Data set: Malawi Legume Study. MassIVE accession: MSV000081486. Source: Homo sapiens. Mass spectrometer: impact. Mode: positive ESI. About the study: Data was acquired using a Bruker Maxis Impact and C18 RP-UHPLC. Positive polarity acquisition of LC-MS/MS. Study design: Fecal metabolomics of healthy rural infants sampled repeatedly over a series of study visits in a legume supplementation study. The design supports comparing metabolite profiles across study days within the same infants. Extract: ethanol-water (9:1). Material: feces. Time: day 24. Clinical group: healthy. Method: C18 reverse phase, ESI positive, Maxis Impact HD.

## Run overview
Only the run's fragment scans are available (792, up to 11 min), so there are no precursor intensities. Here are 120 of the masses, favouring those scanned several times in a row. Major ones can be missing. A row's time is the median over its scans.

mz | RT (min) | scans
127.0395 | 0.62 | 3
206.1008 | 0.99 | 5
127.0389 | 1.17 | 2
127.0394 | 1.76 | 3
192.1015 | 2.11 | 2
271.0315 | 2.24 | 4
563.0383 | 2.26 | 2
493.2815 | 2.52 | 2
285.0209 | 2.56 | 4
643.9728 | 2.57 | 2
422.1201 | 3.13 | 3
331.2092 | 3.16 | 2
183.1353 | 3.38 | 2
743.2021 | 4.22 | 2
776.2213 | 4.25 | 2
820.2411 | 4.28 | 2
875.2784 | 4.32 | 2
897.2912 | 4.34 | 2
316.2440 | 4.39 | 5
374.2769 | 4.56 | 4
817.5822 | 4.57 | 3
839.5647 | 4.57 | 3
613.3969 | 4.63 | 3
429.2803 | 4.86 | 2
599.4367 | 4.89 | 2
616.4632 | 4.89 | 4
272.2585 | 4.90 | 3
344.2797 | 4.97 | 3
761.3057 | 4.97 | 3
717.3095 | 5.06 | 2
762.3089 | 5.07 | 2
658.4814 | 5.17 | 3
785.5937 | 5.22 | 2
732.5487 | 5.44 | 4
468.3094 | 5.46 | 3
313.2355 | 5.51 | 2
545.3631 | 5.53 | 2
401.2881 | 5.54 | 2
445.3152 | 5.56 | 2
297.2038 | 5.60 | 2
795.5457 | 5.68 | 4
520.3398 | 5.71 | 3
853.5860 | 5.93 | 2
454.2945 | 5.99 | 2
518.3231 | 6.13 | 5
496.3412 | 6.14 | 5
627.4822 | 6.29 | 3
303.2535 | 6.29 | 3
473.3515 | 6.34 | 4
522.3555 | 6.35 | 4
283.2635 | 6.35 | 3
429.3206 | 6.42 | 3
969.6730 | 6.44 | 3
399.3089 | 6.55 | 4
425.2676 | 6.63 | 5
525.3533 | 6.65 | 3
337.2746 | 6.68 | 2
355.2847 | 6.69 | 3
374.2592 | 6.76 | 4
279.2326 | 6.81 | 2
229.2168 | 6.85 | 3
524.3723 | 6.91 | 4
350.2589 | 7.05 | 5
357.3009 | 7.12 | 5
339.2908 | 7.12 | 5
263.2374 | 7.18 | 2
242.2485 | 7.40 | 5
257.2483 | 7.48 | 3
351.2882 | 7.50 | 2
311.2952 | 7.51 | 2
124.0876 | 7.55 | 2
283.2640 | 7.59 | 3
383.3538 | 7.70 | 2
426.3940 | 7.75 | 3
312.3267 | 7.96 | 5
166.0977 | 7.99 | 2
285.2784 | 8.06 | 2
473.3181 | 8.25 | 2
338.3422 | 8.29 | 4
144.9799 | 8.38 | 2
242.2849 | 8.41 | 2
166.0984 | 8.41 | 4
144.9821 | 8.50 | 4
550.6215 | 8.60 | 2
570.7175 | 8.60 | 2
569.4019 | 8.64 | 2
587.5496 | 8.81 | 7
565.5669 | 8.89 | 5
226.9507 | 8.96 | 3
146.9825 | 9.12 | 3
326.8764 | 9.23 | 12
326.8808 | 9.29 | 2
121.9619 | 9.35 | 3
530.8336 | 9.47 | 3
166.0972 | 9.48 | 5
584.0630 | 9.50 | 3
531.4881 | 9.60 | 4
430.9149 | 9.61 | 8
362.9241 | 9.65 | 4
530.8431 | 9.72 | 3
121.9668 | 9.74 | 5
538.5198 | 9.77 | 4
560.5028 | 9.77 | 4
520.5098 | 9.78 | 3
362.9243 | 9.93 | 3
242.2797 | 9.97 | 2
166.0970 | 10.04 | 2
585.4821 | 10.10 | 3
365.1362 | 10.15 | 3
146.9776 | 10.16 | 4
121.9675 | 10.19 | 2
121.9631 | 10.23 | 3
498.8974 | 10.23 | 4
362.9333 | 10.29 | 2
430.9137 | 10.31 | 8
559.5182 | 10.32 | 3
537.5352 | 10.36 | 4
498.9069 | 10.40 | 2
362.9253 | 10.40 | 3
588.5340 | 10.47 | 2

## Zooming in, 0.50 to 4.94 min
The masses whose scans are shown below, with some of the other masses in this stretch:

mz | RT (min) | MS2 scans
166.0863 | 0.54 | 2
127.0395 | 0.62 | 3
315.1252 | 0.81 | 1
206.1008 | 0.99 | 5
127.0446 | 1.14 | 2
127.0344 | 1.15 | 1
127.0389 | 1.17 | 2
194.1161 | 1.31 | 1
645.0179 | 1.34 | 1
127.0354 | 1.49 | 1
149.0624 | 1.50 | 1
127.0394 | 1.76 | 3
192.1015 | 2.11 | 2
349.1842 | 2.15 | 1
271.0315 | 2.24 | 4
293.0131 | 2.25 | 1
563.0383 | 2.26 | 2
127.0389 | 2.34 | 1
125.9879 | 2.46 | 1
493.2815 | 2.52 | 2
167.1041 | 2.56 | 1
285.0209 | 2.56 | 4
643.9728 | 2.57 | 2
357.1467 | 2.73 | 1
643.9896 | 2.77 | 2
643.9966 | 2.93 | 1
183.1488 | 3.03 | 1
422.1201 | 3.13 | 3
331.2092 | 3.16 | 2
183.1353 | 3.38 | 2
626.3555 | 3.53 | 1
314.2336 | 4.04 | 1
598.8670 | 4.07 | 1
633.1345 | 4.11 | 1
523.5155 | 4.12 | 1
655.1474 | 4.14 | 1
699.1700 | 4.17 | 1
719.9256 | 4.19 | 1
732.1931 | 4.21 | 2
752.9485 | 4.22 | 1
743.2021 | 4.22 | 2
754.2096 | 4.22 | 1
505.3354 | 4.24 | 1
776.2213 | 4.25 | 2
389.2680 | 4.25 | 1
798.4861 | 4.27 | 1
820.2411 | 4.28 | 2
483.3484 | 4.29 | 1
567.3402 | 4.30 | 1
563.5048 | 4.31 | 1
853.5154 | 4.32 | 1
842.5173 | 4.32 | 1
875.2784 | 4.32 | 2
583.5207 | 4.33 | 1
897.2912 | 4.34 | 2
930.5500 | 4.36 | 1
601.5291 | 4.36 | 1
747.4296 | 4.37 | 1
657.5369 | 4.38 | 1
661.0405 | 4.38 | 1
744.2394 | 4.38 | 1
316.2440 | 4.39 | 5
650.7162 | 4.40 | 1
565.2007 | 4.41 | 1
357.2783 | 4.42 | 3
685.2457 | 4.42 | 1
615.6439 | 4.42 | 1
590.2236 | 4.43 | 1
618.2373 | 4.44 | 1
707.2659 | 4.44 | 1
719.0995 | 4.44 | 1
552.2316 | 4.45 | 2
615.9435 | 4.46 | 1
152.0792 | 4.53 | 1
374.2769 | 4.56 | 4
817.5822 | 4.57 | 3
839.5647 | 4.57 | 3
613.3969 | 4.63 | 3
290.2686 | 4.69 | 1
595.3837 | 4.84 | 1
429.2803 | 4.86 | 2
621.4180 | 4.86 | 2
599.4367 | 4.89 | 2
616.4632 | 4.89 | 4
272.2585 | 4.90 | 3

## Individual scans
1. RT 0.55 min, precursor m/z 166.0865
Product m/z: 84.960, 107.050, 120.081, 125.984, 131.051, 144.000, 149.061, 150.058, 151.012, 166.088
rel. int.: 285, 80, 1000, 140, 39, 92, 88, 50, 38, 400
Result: Tentatively Phenylalanine, NC(Cc1ccccc1)C(=O)O (C9H11NO2, [M+H]+). A better scan would help confirm this.
Candidates for C9H11NO2 [M+H]+, with the chance of each: Phenylalanine, NC(Cc1ccccc1)C(=O)O, p=69%; none of these, p=31%
Peak assignments: 107.050 = C7H7O+; 120.081 = C8H10N+; 149.061 = C9H9O2+; 166.088 = C9H12NO2+ (precursor)

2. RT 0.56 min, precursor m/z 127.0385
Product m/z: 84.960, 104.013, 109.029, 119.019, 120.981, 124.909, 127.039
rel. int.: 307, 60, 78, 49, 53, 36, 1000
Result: Likely inorganic or metal-containing ion.

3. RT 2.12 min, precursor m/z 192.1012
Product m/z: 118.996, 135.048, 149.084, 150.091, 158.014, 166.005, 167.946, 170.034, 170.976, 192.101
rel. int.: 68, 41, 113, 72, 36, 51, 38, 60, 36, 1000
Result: Tentative composition C11H14NO2+.

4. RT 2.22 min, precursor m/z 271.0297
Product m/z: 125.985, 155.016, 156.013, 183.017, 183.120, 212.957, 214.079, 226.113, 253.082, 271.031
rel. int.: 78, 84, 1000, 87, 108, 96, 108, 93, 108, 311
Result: Ion formula C9H11N4O2S2+; adduct and structure open. A better scan would help confirm this.

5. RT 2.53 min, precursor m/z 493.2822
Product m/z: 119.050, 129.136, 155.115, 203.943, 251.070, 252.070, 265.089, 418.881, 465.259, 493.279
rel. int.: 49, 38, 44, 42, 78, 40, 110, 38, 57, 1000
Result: Tentative composition C28H37N4O4+. A better scan would help confirm this.

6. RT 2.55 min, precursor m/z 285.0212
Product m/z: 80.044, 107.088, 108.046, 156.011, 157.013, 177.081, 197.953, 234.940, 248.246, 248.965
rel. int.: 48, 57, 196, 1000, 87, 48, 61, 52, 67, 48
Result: Tentatively Sulfachloropyridazine, Nc1ccc(S(=O)(=O)Nc2ccc(Cl)nn2)cc1 (C10H9ClN4O2S, [M+H]+). Class: Benzene and substituted derivatives.
Candidates for C10H9ClN4O2S [M+H]+, with the chance of each: Sulfachloropyridazine, Nc1ccc(S(=O)(=O)Nc2ccc(Cl)nn2)cc1, p=56%; Sulfaclozine, Nc1ccc(S(=O)(=O)Nc2cncc(Cl)n2)cc1, p=32%; 4-amino-N-(3-chloropyrazin-2-yl)benzenesulfonamide, Nc1ccc(S(=O)(=O)Nc2nccnc2Cl)cc1, p=6%; none of these, p=6%
Peak assignments: 156.011 = C6H6NO2S+

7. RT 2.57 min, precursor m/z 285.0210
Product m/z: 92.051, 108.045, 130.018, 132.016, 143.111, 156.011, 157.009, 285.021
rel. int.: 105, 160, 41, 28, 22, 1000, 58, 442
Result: [M+H]+ of C10H9ClN4O2S, probably Sulfachloropyridazine, Nc1ccc(S(=O)(=O)Nc2ccc(Cl)nn2)cc1. Class: Benzene and substituted derivatives.
Candidates for C10H9ClN4O2S [M+H]+, with the chance of each: Sulfachloropyridazine, Nc1ccc(S(=O)(=O)Nc2ccc(Cl)nn2)cc1, p=88%; Sulfaclozine, Nc1ccc(S(=O)(=O)Nc2cncc(Cl)n2)cc1, p=4%; none of these, p=8%
Peak assignments: 92.051 = C6H6N+; 108.045 = C6H6NO+; 156.011 = C6H6NO2S+; 285.021 = C10H10ClN4O2S+ (precursor)

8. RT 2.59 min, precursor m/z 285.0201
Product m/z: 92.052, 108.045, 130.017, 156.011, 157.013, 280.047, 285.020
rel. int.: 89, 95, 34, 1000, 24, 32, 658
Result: [M+H]+ of C10H9ClN4O2S, probably Sulfachloropyridazine, Nc1ccc(S(=O)(=O)Nc2ccc(Cl)nn2)cc1. Class: Benzene and substituted derivatives.
Candidates for C10H9ClN4O2S [M+H]+, with the chance of each: Sulfachloropyridazine, Nc1ccc(S(=O)(=O)Nc2ccc(Cl)nn2)cc1, p=88%; Sulfaclozine, Nc1ccc(S(=O)(=O)Nc2cncc(Cl)n2)cc1, p=4%; none of these, p=8%
Peak assignments: 108.045 = C6H6NO+; 156.011 = C6H6NO2S+; 285.020 = C10H10ClN4O2S+ (precursor)

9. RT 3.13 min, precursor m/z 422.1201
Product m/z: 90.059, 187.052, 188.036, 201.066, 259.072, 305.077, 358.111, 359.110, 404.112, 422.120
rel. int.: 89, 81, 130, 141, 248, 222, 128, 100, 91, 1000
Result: Tentative composition C20H17FN7OS+.
Candidates for C20H16FN7OS [M+H]+, with the chance of each: Cc1csc2nc(C(C)Nc3ncnc4nc[nH]c34)c(-c3cccc(F)c3)c(=O)n12, p=46%; none of these, p=54%
Peak assignments: 404.112 = C20H15FN7S+; 422.120 = C20H17FN7OS+ (precursor)

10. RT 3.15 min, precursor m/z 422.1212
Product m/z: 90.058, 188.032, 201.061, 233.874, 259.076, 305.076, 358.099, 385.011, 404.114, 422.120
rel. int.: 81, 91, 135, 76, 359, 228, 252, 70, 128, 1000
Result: Tentative composition C20H17FN7OS+.
Candidates for C20H16FN7OS [M+H]+, with the chance of each: Cc1csc2nc(C(C)Nc3ncnc4nc[nH]c34)c(-c3cccc(F)c3)c(=O)n12, p=25%; none of these, p=75%
Peak assignments: 201.061 = C7H10FN4S+; 422.120 = C20H17FN7OS+ (precursor)

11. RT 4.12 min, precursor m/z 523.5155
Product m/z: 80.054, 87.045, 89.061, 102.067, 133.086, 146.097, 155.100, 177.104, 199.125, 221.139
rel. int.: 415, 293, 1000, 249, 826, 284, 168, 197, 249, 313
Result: Small ions: 146.097 C10H12N+, 89.061 C4H9O2+, 87.045 C4H7O2+.

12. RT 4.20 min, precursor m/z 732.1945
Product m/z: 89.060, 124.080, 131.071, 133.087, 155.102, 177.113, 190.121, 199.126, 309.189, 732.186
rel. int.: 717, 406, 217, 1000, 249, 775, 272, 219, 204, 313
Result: Tentative composition C37H34NO15+. A better scan would help confirm this.
Peak assignments: 89.060 = C4H9O2+; 131.071 = C6H11O3+; 133.087 = C6H13O3+; 177.113 = C8H17O4+; 190.121 = C12H16NO+; 732.186 = C37H34NO15+ (precursor)

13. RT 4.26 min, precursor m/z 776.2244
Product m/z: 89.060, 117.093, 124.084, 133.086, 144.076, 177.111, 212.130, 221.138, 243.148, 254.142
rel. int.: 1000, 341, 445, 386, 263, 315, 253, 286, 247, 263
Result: Tentative composition C32H42NO21+. A better scan would help confirm this.
Peak assignments: 89.060 = C4H9O2+; 133.086 = C6H13O3+; 177.111 = C8H17O4+; 221.138 = C10H21O5+

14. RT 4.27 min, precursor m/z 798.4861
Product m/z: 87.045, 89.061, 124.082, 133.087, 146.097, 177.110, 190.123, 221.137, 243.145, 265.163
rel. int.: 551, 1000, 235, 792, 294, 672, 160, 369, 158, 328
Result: Small ions: 146.097 C10H12N+, 89.061 C4H9O2+, 87.045 C4H7O2+.

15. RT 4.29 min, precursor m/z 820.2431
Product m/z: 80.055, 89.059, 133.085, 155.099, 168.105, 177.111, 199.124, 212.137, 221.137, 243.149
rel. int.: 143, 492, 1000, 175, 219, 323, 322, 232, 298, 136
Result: Small ions: 89.059 C4H9O2+.

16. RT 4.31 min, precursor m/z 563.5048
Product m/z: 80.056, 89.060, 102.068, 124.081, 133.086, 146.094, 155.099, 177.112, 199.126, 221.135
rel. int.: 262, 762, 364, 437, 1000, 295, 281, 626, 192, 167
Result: Small ions: 89.060 C4H9O2+.

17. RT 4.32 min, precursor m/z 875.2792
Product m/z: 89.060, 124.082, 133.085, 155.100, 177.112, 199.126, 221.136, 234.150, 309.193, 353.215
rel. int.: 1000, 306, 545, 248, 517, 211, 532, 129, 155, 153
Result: Small ions: 89.060 C4H9O2+.

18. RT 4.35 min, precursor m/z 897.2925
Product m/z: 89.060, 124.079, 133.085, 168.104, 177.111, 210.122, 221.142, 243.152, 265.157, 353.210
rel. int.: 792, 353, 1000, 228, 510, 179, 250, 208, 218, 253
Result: Small ions: 89.060 C4H9O2+.

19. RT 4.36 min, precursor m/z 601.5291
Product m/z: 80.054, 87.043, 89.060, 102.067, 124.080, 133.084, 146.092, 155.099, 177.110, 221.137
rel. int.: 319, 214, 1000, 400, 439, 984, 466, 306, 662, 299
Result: Small ions: 146.092 C5H12N3O2+, 89.060 C4H9O2+, 87.043 C4H7O2+.

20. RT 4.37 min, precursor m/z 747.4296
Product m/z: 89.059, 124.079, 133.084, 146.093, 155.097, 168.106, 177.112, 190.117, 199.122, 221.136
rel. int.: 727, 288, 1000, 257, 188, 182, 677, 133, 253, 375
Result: Small ions: 89.059 C4H9O2+.

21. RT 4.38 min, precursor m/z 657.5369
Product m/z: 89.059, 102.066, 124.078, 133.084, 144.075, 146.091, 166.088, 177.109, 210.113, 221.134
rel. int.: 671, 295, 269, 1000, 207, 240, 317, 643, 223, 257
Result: Small ions: 146.091 C5H12N3O2+, 89.059 C4H9O2+.

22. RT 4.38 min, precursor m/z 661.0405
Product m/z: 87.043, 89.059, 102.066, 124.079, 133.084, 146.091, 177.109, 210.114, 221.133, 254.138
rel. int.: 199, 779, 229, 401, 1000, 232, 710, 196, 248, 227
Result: Small ions: 89.059 C4H9O2+, 87.043 C4H7O2+.

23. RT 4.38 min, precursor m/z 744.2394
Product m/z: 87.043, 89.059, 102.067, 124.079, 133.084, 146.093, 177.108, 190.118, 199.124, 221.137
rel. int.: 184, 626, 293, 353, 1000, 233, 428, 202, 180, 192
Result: Small ions: 89.059 C4H9O2+, 87.043 C4H7O2+.

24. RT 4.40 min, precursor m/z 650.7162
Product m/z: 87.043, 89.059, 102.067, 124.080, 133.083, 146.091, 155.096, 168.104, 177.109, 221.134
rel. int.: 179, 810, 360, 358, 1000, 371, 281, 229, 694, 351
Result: Small ions: 146.091 C5H12N3O2+, 89.059 C4H9O2+, 87.043 C4H7O2+.

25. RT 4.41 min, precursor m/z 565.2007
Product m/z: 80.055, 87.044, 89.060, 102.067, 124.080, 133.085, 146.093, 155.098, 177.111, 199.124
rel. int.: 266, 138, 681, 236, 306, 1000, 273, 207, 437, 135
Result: Small ions: 89.060 C4H9O2+, 87.044 C4H7O2+.

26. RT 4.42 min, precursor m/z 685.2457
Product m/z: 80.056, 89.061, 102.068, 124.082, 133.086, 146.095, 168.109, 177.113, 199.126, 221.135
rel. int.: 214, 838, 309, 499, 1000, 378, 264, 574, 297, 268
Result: Small ions: 89.061 C4H9O2+.

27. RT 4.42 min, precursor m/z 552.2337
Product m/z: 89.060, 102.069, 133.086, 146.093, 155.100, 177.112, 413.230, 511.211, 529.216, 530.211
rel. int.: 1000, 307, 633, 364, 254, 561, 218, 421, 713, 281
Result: Small ions: 89.060 C4H9O2+.

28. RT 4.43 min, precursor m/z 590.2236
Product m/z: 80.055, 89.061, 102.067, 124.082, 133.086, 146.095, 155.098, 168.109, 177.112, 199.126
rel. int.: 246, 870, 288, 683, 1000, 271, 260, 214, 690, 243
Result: Small ions: 89.061 C4H9O2+.

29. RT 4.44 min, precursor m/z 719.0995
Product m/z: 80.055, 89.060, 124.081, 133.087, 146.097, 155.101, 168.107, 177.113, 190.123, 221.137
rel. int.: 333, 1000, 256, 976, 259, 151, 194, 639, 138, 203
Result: Small ions: 146.097 C10H12N+, 89.060 C4H9O2+.

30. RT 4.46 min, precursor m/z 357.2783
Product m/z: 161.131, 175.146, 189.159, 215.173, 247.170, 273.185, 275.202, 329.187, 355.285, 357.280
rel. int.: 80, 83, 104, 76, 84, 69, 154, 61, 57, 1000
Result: Tentative composition C24H37O2+.

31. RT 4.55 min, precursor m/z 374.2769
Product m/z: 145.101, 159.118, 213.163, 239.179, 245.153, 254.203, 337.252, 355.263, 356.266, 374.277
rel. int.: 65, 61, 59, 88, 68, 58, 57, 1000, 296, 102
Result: Small ions: 159.118 C12H15+, 145.101 C11H13+.

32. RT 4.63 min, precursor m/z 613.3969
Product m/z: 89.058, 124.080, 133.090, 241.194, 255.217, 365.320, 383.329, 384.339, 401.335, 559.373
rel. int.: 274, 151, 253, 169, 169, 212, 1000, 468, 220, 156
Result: Ion formula C33H57O10+; adduct and structure open. A better scan would help confirm this.
Candidates for C33H56O10 [M+H]+, with the chance of each: cholestane-3,7,12,25-tetrol-3-glucuronide, CC(CCCC(C)(C)O)C1CCC2C3C(O)CC4CC(OC5OC(C(=O)O)C(O)C(O)C5O)CCC4(C)C3CC(O)C12C, p=16%; CC(C)CC(CC(C)C1CCC2C3C(O)CC4CC(O)CCC4(C)C3CC(O)C12C)OC1OC(C(=O)O)C(O)C(O)C1O, p=3%; none of these, p=81%
Peak assignments: 89.058 = C4H9O2+; 241.194 = C18H25+; 383.329 = C27H43O+

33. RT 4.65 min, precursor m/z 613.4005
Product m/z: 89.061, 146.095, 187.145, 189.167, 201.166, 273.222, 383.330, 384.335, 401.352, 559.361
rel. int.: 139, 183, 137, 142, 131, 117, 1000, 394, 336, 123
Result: Tentative composition C33H57O10+. A better scan would help confirm this.
Candidates for C33H56O10 [M+H]+, with the chance of each: cholestane-3,7,12,25-tetrol-3-glucuronide, CC(CCCC(C)(C)O)C1CCC2C3C(O)CC4CC(OC5OC(C(=O)O)C(O)C(O)C5O)CCC4(C)C3CC(O)C12C, p=12%; none of these, p=88%
Peak assignments: 273.222 = C19H29O+; 383.330 = C27H43O+; 559.361 = C33H51O7+

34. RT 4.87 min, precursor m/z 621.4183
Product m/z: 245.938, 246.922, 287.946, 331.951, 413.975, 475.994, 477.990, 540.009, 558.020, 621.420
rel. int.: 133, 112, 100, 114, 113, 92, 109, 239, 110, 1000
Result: Ion formula C30H62NaO11+; adduct and structure open. This ion alone may not settle the call. Much of the strong signal is not assigned to this ion.

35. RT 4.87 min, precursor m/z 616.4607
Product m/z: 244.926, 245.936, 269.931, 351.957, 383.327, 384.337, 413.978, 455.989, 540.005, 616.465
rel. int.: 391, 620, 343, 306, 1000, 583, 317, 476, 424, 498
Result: Tentative composition C30H66NO11+. A better scan would help confirm this. Much of the strong signal is not assigned to this ion.

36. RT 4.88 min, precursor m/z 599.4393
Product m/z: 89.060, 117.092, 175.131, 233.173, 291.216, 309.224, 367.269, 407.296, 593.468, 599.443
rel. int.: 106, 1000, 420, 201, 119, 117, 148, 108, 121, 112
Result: Tentatively PPG (10), CC(O)COC(C)COC(C)COC(C)COC(C)COC(C)COC(C)COC(C)COC(C)COC(C)CO (C30H62O11, [M+H]+). Class: Organooxygen compounds.
Candidates for C30H62O11 [M+H]+, with the chance of each: PPG (10), CC(O)COC(C)COC(C)COC(C)COC(C)COC(C)COC(C)COC(C)COC(C)COC(C)CO, p=57%; CC(O)COC(C)COC(C)COC(C)COC(C)COCC(C)OCC(C)OCC(C)OCC(C)OCC(C)O, p=17%; none of these, p=26%
Peak assignments: 89.060 = C4H9O2+; 117.092 = C6H13O2+; 233.173 = C12H25O4+; 291.216 = C15H31O5+; 309.224 = C22H29O+; 367.269 = C18H39O7+; 599.443 = C30H63O11+ (precursor)

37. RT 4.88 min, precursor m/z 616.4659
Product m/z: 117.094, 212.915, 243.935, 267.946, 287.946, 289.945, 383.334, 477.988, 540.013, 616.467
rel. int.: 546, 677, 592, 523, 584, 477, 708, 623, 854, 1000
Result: Elutes with scan 36, and together they fit one molecule, C30H62O11, as [M+H]+ there and [M+NH4]+ here. So this ion is probably C30H66NO11+.

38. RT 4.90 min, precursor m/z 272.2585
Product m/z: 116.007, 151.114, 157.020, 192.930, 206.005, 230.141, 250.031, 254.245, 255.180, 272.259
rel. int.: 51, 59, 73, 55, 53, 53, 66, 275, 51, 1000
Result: Ion formula C16H34NO2+; adduct and structure open.

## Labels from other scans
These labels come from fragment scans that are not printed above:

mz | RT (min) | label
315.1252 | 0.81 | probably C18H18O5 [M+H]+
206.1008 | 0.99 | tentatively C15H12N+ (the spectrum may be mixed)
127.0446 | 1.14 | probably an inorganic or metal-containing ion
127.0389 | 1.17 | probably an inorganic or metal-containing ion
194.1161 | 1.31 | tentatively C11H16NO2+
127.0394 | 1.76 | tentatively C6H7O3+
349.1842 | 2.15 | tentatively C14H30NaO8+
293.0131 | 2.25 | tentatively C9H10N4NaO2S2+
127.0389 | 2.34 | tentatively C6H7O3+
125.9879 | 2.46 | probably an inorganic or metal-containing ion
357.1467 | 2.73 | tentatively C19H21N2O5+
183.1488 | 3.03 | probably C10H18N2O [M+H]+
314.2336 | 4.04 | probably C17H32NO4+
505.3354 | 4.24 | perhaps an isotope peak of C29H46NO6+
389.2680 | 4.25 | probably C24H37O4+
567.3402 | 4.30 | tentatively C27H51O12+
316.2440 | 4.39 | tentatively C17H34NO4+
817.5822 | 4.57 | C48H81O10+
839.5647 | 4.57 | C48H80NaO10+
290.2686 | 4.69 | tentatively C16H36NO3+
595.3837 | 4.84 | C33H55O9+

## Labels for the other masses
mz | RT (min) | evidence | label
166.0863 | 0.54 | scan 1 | tentatively Phenylalanine, C9H11NO2 [M+H]+
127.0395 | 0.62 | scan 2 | probably an inorganic or metal-containing ion
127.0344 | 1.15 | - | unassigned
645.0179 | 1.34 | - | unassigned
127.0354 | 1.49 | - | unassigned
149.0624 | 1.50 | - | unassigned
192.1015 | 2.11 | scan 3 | tentatively C11H14NO2+
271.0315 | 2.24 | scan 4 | probably C9H11N4O2S2+
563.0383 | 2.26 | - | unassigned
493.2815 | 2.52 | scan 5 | tentatively C28H37N4O4+
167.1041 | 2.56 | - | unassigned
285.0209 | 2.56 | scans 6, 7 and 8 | likely Sulfachloropyridazine, C10H9ClN4O2S [M+H]+, often an added standard
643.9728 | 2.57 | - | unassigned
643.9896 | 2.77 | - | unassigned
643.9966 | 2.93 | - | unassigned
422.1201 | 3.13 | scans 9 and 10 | tentatively C20H17FN7OS+
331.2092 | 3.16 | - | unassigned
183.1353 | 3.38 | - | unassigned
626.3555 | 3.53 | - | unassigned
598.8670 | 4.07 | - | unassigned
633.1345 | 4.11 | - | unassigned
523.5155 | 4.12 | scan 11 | unassigned
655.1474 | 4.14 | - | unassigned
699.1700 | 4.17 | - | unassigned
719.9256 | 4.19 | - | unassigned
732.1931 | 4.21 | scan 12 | tentatively C37H34NO15+, in a PEG-type series, so probably a contaminant
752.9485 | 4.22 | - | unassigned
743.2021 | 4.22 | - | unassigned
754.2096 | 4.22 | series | probably an ethoxylated polymer, in a series 44.026 Da apart in neutral mass
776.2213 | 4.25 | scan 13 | tentatively C32H42NO21+, in a PEG-type series, so probably a contaminant
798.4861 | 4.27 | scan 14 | unassigned
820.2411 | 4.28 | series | probably an ethoxylated polymer, in a series 44.026 Da apart in neutral mass
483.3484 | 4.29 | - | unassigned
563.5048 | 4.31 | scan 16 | unassigned
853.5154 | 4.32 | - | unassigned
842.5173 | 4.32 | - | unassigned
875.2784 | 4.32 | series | probably an ethoxylated polymer, in a series 44.026 Da apart in neutral mass
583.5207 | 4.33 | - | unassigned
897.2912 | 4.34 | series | probably an ethoxylated polymer, in a series 44.026 Da apart in neutral mass
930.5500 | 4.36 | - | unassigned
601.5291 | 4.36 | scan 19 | unassigned
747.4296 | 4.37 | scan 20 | unassigned
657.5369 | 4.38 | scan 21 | unassigned
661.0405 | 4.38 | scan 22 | unassigned
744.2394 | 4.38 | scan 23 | unassigned
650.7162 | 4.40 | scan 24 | unassigned
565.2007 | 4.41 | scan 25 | unassigned
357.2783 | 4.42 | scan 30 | tentatively C24H37O2+
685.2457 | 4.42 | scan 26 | unassigned
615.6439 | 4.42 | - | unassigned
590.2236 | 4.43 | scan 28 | unassigned
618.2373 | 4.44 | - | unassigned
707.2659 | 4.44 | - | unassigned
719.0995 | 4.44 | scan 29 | unassigned
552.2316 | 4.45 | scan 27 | unassigned
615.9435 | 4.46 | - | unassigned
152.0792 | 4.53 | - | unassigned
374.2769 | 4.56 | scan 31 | unassigned
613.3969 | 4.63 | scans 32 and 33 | probably C33H57O10+
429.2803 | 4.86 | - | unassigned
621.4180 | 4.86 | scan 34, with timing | probably [M+Na]+ of the molecule that gives 599.4367 (tentatively PPG (10)), usually a lab contaminant
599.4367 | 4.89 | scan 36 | tentatively PPG (10), C30H62O11 [M+H]+, usually a lab contaminant
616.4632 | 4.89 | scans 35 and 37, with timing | probably [M+NH4]+ of the molecule that gives 599.4367 (tentatively PPG (10)), usually a lab contaminant
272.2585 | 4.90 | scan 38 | probably C16H34NO2+

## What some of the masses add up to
- At 4.89 min, 3 masses probably come from one molecule, tentatively PPG (10) (C30H62O11), usually a lab contaminant: 599.4367 [M+H]+, 621.4180 [M+Na]+ and 616.4632 [M+NH4]+.